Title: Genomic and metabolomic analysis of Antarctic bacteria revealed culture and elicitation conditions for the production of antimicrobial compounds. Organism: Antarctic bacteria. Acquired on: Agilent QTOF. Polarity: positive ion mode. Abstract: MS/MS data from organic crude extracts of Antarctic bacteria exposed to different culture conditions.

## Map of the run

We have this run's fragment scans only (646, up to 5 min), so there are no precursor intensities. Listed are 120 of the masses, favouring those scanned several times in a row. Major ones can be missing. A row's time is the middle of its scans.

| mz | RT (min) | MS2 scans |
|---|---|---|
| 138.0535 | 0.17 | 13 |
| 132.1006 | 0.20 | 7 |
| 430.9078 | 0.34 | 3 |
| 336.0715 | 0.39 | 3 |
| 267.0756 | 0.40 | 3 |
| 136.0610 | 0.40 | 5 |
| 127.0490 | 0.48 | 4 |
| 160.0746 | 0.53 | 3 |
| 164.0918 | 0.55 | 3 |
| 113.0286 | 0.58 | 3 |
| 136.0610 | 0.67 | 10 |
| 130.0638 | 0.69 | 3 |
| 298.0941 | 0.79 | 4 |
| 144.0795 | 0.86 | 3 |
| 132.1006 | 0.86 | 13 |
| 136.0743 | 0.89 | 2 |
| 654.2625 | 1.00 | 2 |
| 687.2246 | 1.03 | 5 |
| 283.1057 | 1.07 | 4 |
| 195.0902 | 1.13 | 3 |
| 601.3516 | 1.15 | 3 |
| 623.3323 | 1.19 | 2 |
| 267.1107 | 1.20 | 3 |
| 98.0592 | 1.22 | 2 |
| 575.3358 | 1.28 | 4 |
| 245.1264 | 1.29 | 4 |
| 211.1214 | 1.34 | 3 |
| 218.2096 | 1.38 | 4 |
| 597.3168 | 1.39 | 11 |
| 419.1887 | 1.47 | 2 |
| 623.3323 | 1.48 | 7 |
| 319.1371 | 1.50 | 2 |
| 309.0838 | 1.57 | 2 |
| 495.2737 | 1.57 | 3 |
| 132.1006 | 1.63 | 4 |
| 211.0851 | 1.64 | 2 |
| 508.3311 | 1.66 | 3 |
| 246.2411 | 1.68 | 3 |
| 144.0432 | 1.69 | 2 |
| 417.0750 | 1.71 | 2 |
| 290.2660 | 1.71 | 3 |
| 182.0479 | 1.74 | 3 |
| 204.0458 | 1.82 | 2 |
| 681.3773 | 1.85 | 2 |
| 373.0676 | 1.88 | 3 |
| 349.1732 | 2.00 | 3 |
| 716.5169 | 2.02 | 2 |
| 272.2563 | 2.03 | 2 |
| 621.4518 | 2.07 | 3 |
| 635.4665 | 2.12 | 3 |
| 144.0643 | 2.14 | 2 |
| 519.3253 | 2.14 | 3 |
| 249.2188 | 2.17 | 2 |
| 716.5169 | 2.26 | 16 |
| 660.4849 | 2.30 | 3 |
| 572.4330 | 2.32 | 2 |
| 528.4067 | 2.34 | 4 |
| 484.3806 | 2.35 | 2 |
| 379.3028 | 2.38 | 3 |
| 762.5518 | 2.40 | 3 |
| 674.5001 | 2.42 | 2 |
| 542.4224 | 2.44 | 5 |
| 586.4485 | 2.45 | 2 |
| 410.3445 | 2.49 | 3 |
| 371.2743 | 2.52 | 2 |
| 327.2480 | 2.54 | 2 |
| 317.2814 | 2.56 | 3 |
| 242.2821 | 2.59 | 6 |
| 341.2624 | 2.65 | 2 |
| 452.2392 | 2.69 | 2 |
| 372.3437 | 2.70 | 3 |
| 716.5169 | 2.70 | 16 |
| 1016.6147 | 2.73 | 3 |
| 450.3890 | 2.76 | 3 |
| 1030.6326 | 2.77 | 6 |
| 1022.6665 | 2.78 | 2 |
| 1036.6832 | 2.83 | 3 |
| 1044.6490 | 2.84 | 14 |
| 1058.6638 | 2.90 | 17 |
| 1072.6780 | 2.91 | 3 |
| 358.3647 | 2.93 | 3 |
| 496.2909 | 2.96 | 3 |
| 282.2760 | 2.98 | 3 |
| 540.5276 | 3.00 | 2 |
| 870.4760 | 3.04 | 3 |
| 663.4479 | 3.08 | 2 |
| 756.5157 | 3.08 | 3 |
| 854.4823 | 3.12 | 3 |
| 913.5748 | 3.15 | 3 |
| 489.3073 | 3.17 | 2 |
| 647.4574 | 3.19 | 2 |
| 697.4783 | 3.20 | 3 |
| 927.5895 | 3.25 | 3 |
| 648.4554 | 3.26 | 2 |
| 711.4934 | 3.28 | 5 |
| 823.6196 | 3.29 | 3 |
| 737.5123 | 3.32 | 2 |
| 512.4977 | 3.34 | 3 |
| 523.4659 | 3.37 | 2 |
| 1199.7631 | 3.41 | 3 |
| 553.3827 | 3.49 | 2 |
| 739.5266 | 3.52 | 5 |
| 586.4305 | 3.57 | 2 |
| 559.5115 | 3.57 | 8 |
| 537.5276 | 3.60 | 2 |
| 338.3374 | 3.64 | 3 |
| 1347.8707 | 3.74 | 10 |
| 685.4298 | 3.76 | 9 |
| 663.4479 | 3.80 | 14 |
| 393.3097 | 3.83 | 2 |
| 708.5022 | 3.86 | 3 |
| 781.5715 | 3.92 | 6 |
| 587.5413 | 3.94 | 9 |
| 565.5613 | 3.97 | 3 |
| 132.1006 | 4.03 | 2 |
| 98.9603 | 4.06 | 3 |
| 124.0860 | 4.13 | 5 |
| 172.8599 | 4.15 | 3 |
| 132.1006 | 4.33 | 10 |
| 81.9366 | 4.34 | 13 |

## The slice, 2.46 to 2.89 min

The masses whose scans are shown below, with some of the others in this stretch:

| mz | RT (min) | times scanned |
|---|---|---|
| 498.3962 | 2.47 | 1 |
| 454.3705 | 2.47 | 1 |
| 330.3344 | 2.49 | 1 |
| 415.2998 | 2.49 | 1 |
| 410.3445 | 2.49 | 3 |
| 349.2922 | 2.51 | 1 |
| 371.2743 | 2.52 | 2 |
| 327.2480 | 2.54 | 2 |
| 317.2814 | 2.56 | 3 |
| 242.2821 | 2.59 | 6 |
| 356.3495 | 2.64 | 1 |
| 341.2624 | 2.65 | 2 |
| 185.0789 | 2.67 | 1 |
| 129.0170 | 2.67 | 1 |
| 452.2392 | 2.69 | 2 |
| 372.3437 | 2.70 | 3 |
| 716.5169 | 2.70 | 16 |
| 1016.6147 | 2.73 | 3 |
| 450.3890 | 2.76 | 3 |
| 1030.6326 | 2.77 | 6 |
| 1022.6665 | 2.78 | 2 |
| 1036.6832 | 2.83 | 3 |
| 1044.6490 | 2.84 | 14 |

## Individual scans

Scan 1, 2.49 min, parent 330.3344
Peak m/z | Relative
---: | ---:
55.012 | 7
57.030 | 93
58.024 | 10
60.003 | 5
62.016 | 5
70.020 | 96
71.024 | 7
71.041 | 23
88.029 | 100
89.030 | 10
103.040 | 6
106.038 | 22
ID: Composition C20H44NO2+; not identified further. A better scan would help confirm this. Some main peaks are unassigned, so the spectrum may be mixed.

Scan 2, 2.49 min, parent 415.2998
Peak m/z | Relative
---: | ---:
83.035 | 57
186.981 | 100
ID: Composition C21H44NaO6+; not identified further. Another ion of the same compound would help confirm this.

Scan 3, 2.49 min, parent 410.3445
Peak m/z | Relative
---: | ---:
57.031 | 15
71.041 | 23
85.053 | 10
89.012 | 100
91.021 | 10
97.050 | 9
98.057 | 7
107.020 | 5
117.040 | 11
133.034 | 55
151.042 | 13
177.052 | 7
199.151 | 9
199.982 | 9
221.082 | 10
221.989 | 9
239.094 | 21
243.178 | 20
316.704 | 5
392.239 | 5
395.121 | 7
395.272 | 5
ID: Composition C21H48NO6+; not identified further. A better scan would help confirm this.

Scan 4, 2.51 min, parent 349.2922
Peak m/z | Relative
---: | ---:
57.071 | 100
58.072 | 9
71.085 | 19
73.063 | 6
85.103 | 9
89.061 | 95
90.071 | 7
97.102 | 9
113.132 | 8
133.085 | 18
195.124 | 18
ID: Likely 2-[2-[2-(2-undecoxyethoxy)ethoxy]ethoxy]ethanol, CCCCCCCCCCCOCCOCCOCCOCCO or a close isomer (C19H40O5, [M+H]+). (p = 0.70).
Peaks: 57.071 C4H9+ | 71.085 C5H11+ | 73.063 C4H9O+ | 97.102 C7H13+ | 113.132 C8H17+

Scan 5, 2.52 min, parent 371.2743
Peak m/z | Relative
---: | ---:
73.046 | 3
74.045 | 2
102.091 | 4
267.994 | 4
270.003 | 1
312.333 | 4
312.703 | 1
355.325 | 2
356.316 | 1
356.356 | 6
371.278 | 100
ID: Elutes with scan 4, and together they fit one molecule, C19H40O5, as [M+H]+ there and [M+Na]+ here. The ion is then C19H40NaO5+.

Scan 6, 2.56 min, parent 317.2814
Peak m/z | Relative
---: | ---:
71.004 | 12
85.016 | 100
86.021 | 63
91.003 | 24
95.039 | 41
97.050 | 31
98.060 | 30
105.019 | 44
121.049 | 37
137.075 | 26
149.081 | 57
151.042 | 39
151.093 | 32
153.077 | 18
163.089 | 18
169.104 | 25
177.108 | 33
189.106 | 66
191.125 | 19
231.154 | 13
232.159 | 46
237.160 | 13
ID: Ion formula probably C20H38NaO+. Another ion of the same compound would help confirm this. Some main peaks are unassigned, so the spectrum may be mixed.

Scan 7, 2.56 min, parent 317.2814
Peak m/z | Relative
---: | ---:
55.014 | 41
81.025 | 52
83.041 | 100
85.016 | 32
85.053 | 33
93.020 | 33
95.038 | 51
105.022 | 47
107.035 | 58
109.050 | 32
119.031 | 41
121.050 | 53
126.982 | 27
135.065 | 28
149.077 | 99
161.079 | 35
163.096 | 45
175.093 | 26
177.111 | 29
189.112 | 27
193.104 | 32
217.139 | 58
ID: Ion formula probably C20H38NaO+. Another ion of the same compound would help confirm this. Some main peaks are unassigned, so the spectrum may be mixed.

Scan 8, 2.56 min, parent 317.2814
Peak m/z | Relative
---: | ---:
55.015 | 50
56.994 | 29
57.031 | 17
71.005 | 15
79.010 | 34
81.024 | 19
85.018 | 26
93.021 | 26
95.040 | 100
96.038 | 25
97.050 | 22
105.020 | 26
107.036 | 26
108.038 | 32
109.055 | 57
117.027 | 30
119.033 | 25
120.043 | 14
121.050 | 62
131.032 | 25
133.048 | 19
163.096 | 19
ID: Ion formula probably C20H38NaO+. Another ion of the same compound would help confirm this. Some main peaks are unassigned, so the spectrum may be mixed.

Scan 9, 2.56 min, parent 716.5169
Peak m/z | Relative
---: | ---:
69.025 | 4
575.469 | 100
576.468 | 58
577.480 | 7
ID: Ion C39H75NO8P+, likely [M+H]+ of C39H74NO8P; structure open. A better scan would help confirm this. (p = 0.92).
Peaks: 575.469 C36H63O5+ | 576.468 C32H67NO5P+ loss of C7H8O3 | 577.480 C36H65O5+ loss of C3H10NO3P

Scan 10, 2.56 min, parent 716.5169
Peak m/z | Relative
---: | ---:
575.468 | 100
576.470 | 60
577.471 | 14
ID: Ion C39H75NO8P+, likely [M+H]+ of C39H74NO8P; structure open. A better scan would help confirm this. (p = 0.92).
Peaks: 575.468 C36H63O5+ | 576.470 C32H67NO5P+ loss of C7H8O3

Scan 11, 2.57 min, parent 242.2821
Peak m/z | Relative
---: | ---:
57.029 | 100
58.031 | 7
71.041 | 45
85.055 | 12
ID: Ion formula probably C16H36N+. A better scan would help confirm this. Some main peaks are unassigned, so the spectrum may be mixed.

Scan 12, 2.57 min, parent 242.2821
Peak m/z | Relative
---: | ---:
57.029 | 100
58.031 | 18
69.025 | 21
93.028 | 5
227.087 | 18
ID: Ion formula probably C16H36N+. Some main peaks are unassigned, so the spectrum may be mixed.

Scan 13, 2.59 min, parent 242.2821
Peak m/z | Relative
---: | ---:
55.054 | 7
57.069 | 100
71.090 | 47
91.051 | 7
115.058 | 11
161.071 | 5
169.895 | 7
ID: Composition C16H36N+; not identified further. A better scan would help confirm this. (p = 0.98).
Peaks: 55.054 C4H7+ | 57.069 C4H9+ loss of C12H27N

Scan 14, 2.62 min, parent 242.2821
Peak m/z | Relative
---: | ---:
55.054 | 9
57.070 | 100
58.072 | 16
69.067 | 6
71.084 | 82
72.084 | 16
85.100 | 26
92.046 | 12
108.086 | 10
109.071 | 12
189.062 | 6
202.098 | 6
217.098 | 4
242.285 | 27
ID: Composition C16H36N+; not identified further. A better scan would help confirm this. (p = 0.97).
Peaks: 55.054 C4H7+ | 57.070 C4H9+ loss of C12H27N | 71.084 C5H11+ loss of C11H25N | 85.100 C6H13+ loss of C10H23N | 242.285 C16H36N+ (precursor)

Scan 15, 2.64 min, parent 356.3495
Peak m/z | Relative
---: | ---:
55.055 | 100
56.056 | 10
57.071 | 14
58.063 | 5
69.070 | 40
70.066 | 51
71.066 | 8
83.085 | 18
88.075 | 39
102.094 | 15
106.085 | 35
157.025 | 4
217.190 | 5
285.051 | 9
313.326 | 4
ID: [M+H]+ of C22H45NO2; a weak lead is n-oleyldiethanolamine, CCCCCCCCC=CCCCCCCCCN(CCO)CCO or something close to it. (p = 0.68).
Peaks: 55.055 C4H7+ | 57.071 C4H9+ | 69.070 C5H9+ | 70.066 C4H8N+ | 83.085 C6H11+ | 88.075 C4H10NO+ | 106.085 C4H12NO2+

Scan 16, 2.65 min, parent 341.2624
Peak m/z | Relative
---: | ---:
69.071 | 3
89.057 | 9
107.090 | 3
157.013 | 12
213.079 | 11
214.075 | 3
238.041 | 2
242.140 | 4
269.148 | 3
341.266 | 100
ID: Ion formula probably C18H38NaO4+. Another ion of the same compound would help confirm this.

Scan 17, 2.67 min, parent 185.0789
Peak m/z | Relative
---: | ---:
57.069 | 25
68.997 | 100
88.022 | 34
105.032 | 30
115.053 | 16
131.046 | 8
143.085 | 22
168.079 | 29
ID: Composition C9H13O4+; not identified further. A better scan would help confirm this. (p = 0.95).
Peaks: 57.069 C4H9+ loss of C5H4O4 | 68.997 C3HO2+ loss of C6H12O2 | 105.032 C7H5O+

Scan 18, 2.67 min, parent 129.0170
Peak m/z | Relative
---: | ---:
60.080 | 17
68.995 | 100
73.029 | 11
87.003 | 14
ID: Composition C5H5O4+; not identified further. A better scan would help confirm this. Some main peaks are unassigned, so the spectrum may be mixed.

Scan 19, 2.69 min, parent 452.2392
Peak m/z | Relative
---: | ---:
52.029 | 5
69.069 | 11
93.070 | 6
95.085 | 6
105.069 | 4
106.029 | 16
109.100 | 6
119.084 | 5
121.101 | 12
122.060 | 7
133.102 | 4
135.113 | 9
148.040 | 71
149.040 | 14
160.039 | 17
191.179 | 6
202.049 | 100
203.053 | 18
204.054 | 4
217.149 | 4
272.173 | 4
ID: [M+H]+ of C27H33NO5; best candidate, uncertain: GERI-BP001, CC(=O)OC1CCC2(C)C3Cc4c(cc(-c5cccnc5)oc4=O)OC3(C)CCC2C1(C)C. (p = 0.60).
Peaks: 69.069 C5H9+ | 93.070 C7H9+ | 95.085 C7H11+ | 105.069 C8H9+ | 106.029 C6H4NO+ | 109.100 C8H13+ | 119.084 C9H11+ | 121.101 C9H13+ | 122.060 C7H8NO+ | 133.102 C10H13+ | 148.040 C8H6NO2+ | 160.039 C9H6NO2+ | 191.179 C14H23+ | 202.049 C11H8NO3+
Candidates for C27H33NO5 [M+H]+, with the chance of each: GERI-BP001, CC(=O)OC1CCC2(C)C3Cc4c(cc(-c5cccnc5)oc4=O)OC3(C)CCC2C1(C)C 0.60 | COC(=O)C1CCC2(C)C3Cc4c(cc(-c5cccnc5)oc4=O)OC3(C)CCC2C1(C)C 0.04 | something else 0.36

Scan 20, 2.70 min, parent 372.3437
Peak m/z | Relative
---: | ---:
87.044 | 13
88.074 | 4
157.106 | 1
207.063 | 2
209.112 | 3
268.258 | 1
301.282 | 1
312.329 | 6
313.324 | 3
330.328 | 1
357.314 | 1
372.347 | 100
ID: Ion formula probably C22H46NO3+. A better scan would help confirm this. (p = 0.75).
Peaks: 87.044 C4H7O2+ | 88.074 C4H10NO+ | 372.347 C22H46NO3+ (precursor)

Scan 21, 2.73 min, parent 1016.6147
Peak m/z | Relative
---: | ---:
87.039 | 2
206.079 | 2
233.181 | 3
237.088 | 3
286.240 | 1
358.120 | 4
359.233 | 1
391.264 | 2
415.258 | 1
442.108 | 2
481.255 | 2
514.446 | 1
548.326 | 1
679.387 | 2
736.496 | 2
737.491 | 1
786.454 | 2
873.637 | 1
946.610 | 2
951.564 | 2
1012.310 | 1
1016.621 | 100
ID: Ion formula probably C50H87N7NaO13+. A better scan would help confirm this. (p = 0.69).
Candidates for C50H87N7O13 [M+Na]+, with the chance of each: Lipopeptide NO, CC(C)CCCCCCC1CC(=O)NC(CCC(=O)O)C(=O)NC(CC(C)C)C(=O)NC(CC(C)C)C(=O)NC(C(C)C)C(=O)NC(CC(=O)O)C(=O)NC(CC(C)C)C(=O)NC(CC(C)C)C(=O)O1 0.29 | CCCCCCCCCC1CC(=O)NC(CCC(=O)O)C(=O)NC(CC(C)C)C(=O)NC(CC(C)C)C(=O)NC(C(C)C)C(=O)NC(CC(=O)O)C(=O)NC(CC(C)C)C(=O)NC(CC(C)C)C(=O)O1 0.11 | something else 0.60

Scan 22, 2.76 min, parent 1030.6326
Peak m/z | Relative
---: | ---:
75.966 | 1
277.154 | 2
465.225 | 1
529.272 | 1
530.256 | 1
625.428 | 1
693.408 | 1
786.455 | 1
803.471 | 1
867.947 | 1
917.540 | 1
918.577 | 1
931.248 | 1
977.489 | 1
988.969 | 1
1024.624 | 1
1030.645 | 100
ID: [M+Na]+ of C51H89N7O13; a weak lead is Surfactin A, CC(C)CCCCCCCC1CC(=O)NC(CCC(=O)O)C(=O)NC(CC(C)C)C(=O)NC(CC(C)C)C(=O)NC(C(C)C)C(=O)NC(CC(=O)O)C(=O)NC(CC(C)C)C(=O)NC(CC(C)C)C(=O)O1 or something close to it. A better scan would help confirm this. (p = 0.53)

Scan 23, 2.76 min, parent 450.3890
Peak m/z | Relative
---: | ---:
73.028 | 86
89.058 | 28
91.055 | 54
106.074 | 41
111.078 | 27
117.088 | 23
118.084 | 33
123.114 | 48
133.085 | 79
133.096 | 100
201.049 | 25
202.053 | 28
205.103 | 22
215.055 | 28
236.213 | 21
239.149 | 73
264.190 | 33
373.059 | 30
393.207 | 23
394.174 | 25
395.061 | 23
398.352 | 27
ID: By mass alone: 91.055 C7H7+, 89.058 C4H9O2+, 73.028 C3H5O2+. Possible markers: 91.055 (benzyl or tropylium), 89.058 (polyethylene glycol unit).

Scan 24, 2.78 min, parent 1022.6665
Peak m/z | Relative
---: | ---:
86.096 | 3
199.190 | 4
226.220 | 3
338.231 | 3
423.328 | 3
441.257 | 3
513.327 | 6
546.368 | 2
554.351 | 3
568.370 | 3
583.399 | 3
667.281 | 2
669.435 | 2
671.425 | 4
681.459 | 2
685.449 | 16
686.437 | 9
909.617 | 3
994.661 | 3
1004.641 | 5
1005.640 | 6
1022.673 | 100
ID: Surfactin, CCCCCCCCCCCC1CC(=O)NC(CCC(=O)O)C(=O)NC(CC(C)C)C(=O)NC(CC(C)C)C(=O)NC(C(C)C)C(=O)NC(CC(=O)O)C(=O)NC(CC(C)C)C(=O)NC(CC(C)C)C(=O)O1 or a close isomer (C52H91N7O13, [M+H]+). A better scan would help confirm this. (p = 0.91).
Peaks: 86.096 C5H12N+ | 199.190 C10H23N4+ | 667.281 C30H43N4O13+ | 1005.640 C52H89N6O13+ loss of NH3 | 1022.673 C52H92N7O13+ (precursor)
Candidates for C52H91N7O13 [M+H]+, with the chance of each: Surfactin, CCCCCCCCCCCC1CC(=O)NC(CCC(=O)O)C(=O)NC(CC(C)C)C(=O)NC(CC(C)C)C(=O)NC(C(C)C)C(=O)NC(CC(=O)O)C(=O)NC(CC(C)C)C(=O)NC(CC(C)C)C(=O)O1 0.24 | Surfactin B, CC(C)CCCCCCCCC1CC(=O)NC(CCC(=O)O)C(=O)NC(CC(C)C)C(=O)NC(CC(C)C)C(=O)NC(C(C)C)C(=O)NC(CC(=O)O)C(=O)NC(CC(C)C)C(=O)NC(CC(C)C)C(=O)O1 0.18 | CCC(C)C1NC(=O)C(CC(C)C)NC(=O)C(CC(=O)O)NC(=O)C(C(C)C)NC(=O)C(CC(C)C)NC(=O)C(CC(C)C)NC(=O)C(CCC(=O)O)NC(=O)CC(CCCCCCCCC(C)C)OC1=O 0.09 | CC(C)CCCCCCCCCC1CC(=O)NC(CCC(=O)O)C(=O)NC(CC(C)C)C(=O)NC(CC(C)C)C(=O)NC(C(C)C)C(=O)NC(CC(=O)O)C(=O)NC(CC(C)C)C(=O)NC(C(C)C)C(=O)O1 0.05 | something else 0.44

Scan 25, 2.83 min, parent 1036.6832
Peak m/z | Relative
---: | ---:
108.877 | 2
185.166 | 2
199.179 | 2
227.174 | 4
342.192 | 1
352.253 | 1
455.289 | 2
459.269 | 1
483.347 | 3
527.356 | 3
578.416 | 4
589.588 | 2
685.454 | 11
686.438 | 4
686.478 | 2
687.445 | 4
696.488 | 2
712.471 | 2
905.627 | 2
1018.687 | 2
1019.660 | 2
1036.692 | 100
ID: Ion C53H94N7O13+, likely [M+H]+ of C53H93N7O13; structure open. (p = 0.74).
Peaks: 185.166 C10H21N2O+ | 199.179 C11H23N2O+ | 227.174 C12H23N2O2+ | 352.253 C14H34N5O5+ | 1018.687 C53H92N7O12+ loss of H2O | 1019.660 C53H91N6O13+ loss of NH3 | 1036.692 C53H94N7O13+ (precursor)

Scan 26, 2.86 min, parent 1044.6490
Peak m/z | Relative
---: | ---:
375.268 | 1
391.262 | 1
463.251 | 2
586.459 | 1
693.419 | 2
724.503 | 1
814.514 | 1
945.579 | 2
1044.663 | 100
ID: Appears at about the same time as scan 24, and the two masses fit one molecule, C52H91N7O13, as [M+H]+ there and [M+Na]+ here. From this scan alone: [M+Na]+ of C52H91N7O13; a weak lead is Surfactin B, CC(C)CCCCCCCCC1CC(=O)NC(CCC(=O)O)C(=O)NC(CC(C)C)C(=O)NC(CC(C)C)C(=O)NC(C(C)C)C(=O)NC(CC(=O)O)C(=O)NC(CC(C)C)C(=O)NC(CC(C)C)C(=O)O1 or something close to it. (p = 0.61).
Candidates for C52H91N7O13 [M+Na]+, with the chance of each: Surfactin B, CC(C)CCCCCCCCC1CC(=O)NC(CCC(=O)O)C(=O)NC(CC(C)C)C(=O)NC(CC(C)C)C(=O)NC(C(C)C)C(=O)NC(CC(=O)O)C(=O)NC(CC(C)C)C(=O)NC(CC(C)C)C(=O)O1 0.11 | Surfactin, CCCCCCCCCCCC1CC(=O)NC(CCC(=O)O)C(=O)NC(CC(C)C)C(=O)NC(CC(C)C)C(=O)NC(C(C)C)C(=O)NC(CC(=O)O)C(=O)NC(CC(C)C)C(=O)NC(CC(C)C)C(=O)O1 0.04 | something else 0.85

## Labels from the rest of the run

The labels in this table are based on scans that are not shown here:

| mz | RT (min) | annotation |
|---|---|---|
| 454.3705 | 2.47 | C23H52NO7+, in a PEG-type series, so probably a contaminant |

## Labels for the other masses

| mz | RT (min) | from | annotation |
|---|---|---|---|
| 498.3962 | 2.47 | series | probably a PEG-type polymer or detergent, in a series with steps of C2H4O |
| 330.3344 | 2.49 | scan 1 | probably C20H44NO2+ (the spectrum may be mixed) |
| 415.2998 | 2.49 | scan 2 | probably C21H44NaO6+ |
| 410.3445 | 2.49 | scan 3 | probably C21H48NO6+, in a PEG-type series, so probably a contaminant |
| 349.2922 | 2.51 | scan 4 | likely 2-[2-[2-(2-undecoxyethoxy)ethoxy]ethoxy]ethanol or an isomer, C19H40O5 [M+H]+, usually a lab contaminant |
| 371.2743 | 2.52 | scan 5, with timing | probably [M+Na]+ of the molecule that gives 349.2922 (C19H40O5), usually a lab contaminant |
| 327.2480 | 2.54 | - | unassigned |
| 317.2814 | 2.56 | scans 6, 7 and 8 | tentatively C20H38NaO+ (the spectrum may be mixed) |
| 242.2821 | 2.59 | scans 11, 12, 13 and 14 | tentatively C16H36N+ (the spectrum may be mixed) |
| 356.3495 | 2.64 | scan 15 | tentatively n-oleyldiethanolamine or an isomer, C22H45NO2 [M+H]+, usually a lab contaminant |
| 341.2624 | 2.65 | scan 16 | tentatively C18H38NaO4+ |
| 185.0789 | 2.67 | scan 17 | probably C9H13O4+ |
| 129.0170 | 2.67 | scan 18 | probably C5H5O4+ (the spectrum may be mixed) |
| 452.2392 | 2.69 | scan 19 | tentatively GERI-BP001, C27H33NO5 [M+H]+ |
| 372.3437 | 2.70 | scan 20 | tentatively C22H46NO3+ |
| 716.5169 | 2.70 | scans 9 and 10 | probably C39H74NO8P [M+H]+ |
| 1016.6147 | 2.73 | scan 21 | tentatively C50H87N7NaO13+ |
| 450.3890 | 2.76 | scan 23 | unassigned |
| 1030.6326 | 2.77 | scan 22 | tentatively Surfactin A or an isomer, C51H89N7O13 [M+Na]+ |
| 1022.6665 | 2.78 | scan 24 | likely Surfactin or an isomer, C52H91N7O13 [M+H]+ |
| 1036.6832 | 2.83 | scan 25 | probably C53H93N7O13 [M+H]+ |
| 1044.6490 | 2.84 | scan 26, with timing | tentatively Surfactin B or an isomer, C52H91N7O13 [M+Na]+, though it may just be [M+Na]+ of the molecule that gives 1022.6665 (likely Surfactin or an isomer) |

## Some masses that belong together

- At 2.51 min, 2 masses probably come from one molecule, likely 2-[2-[2-(2-undecoxyethoxy)ethoxy]ethoxy]ethanol or an isomer (C19H40O5), usually a lab contaminant: 349.2922 [M+H]+ and 371.2743 [M+Na]+.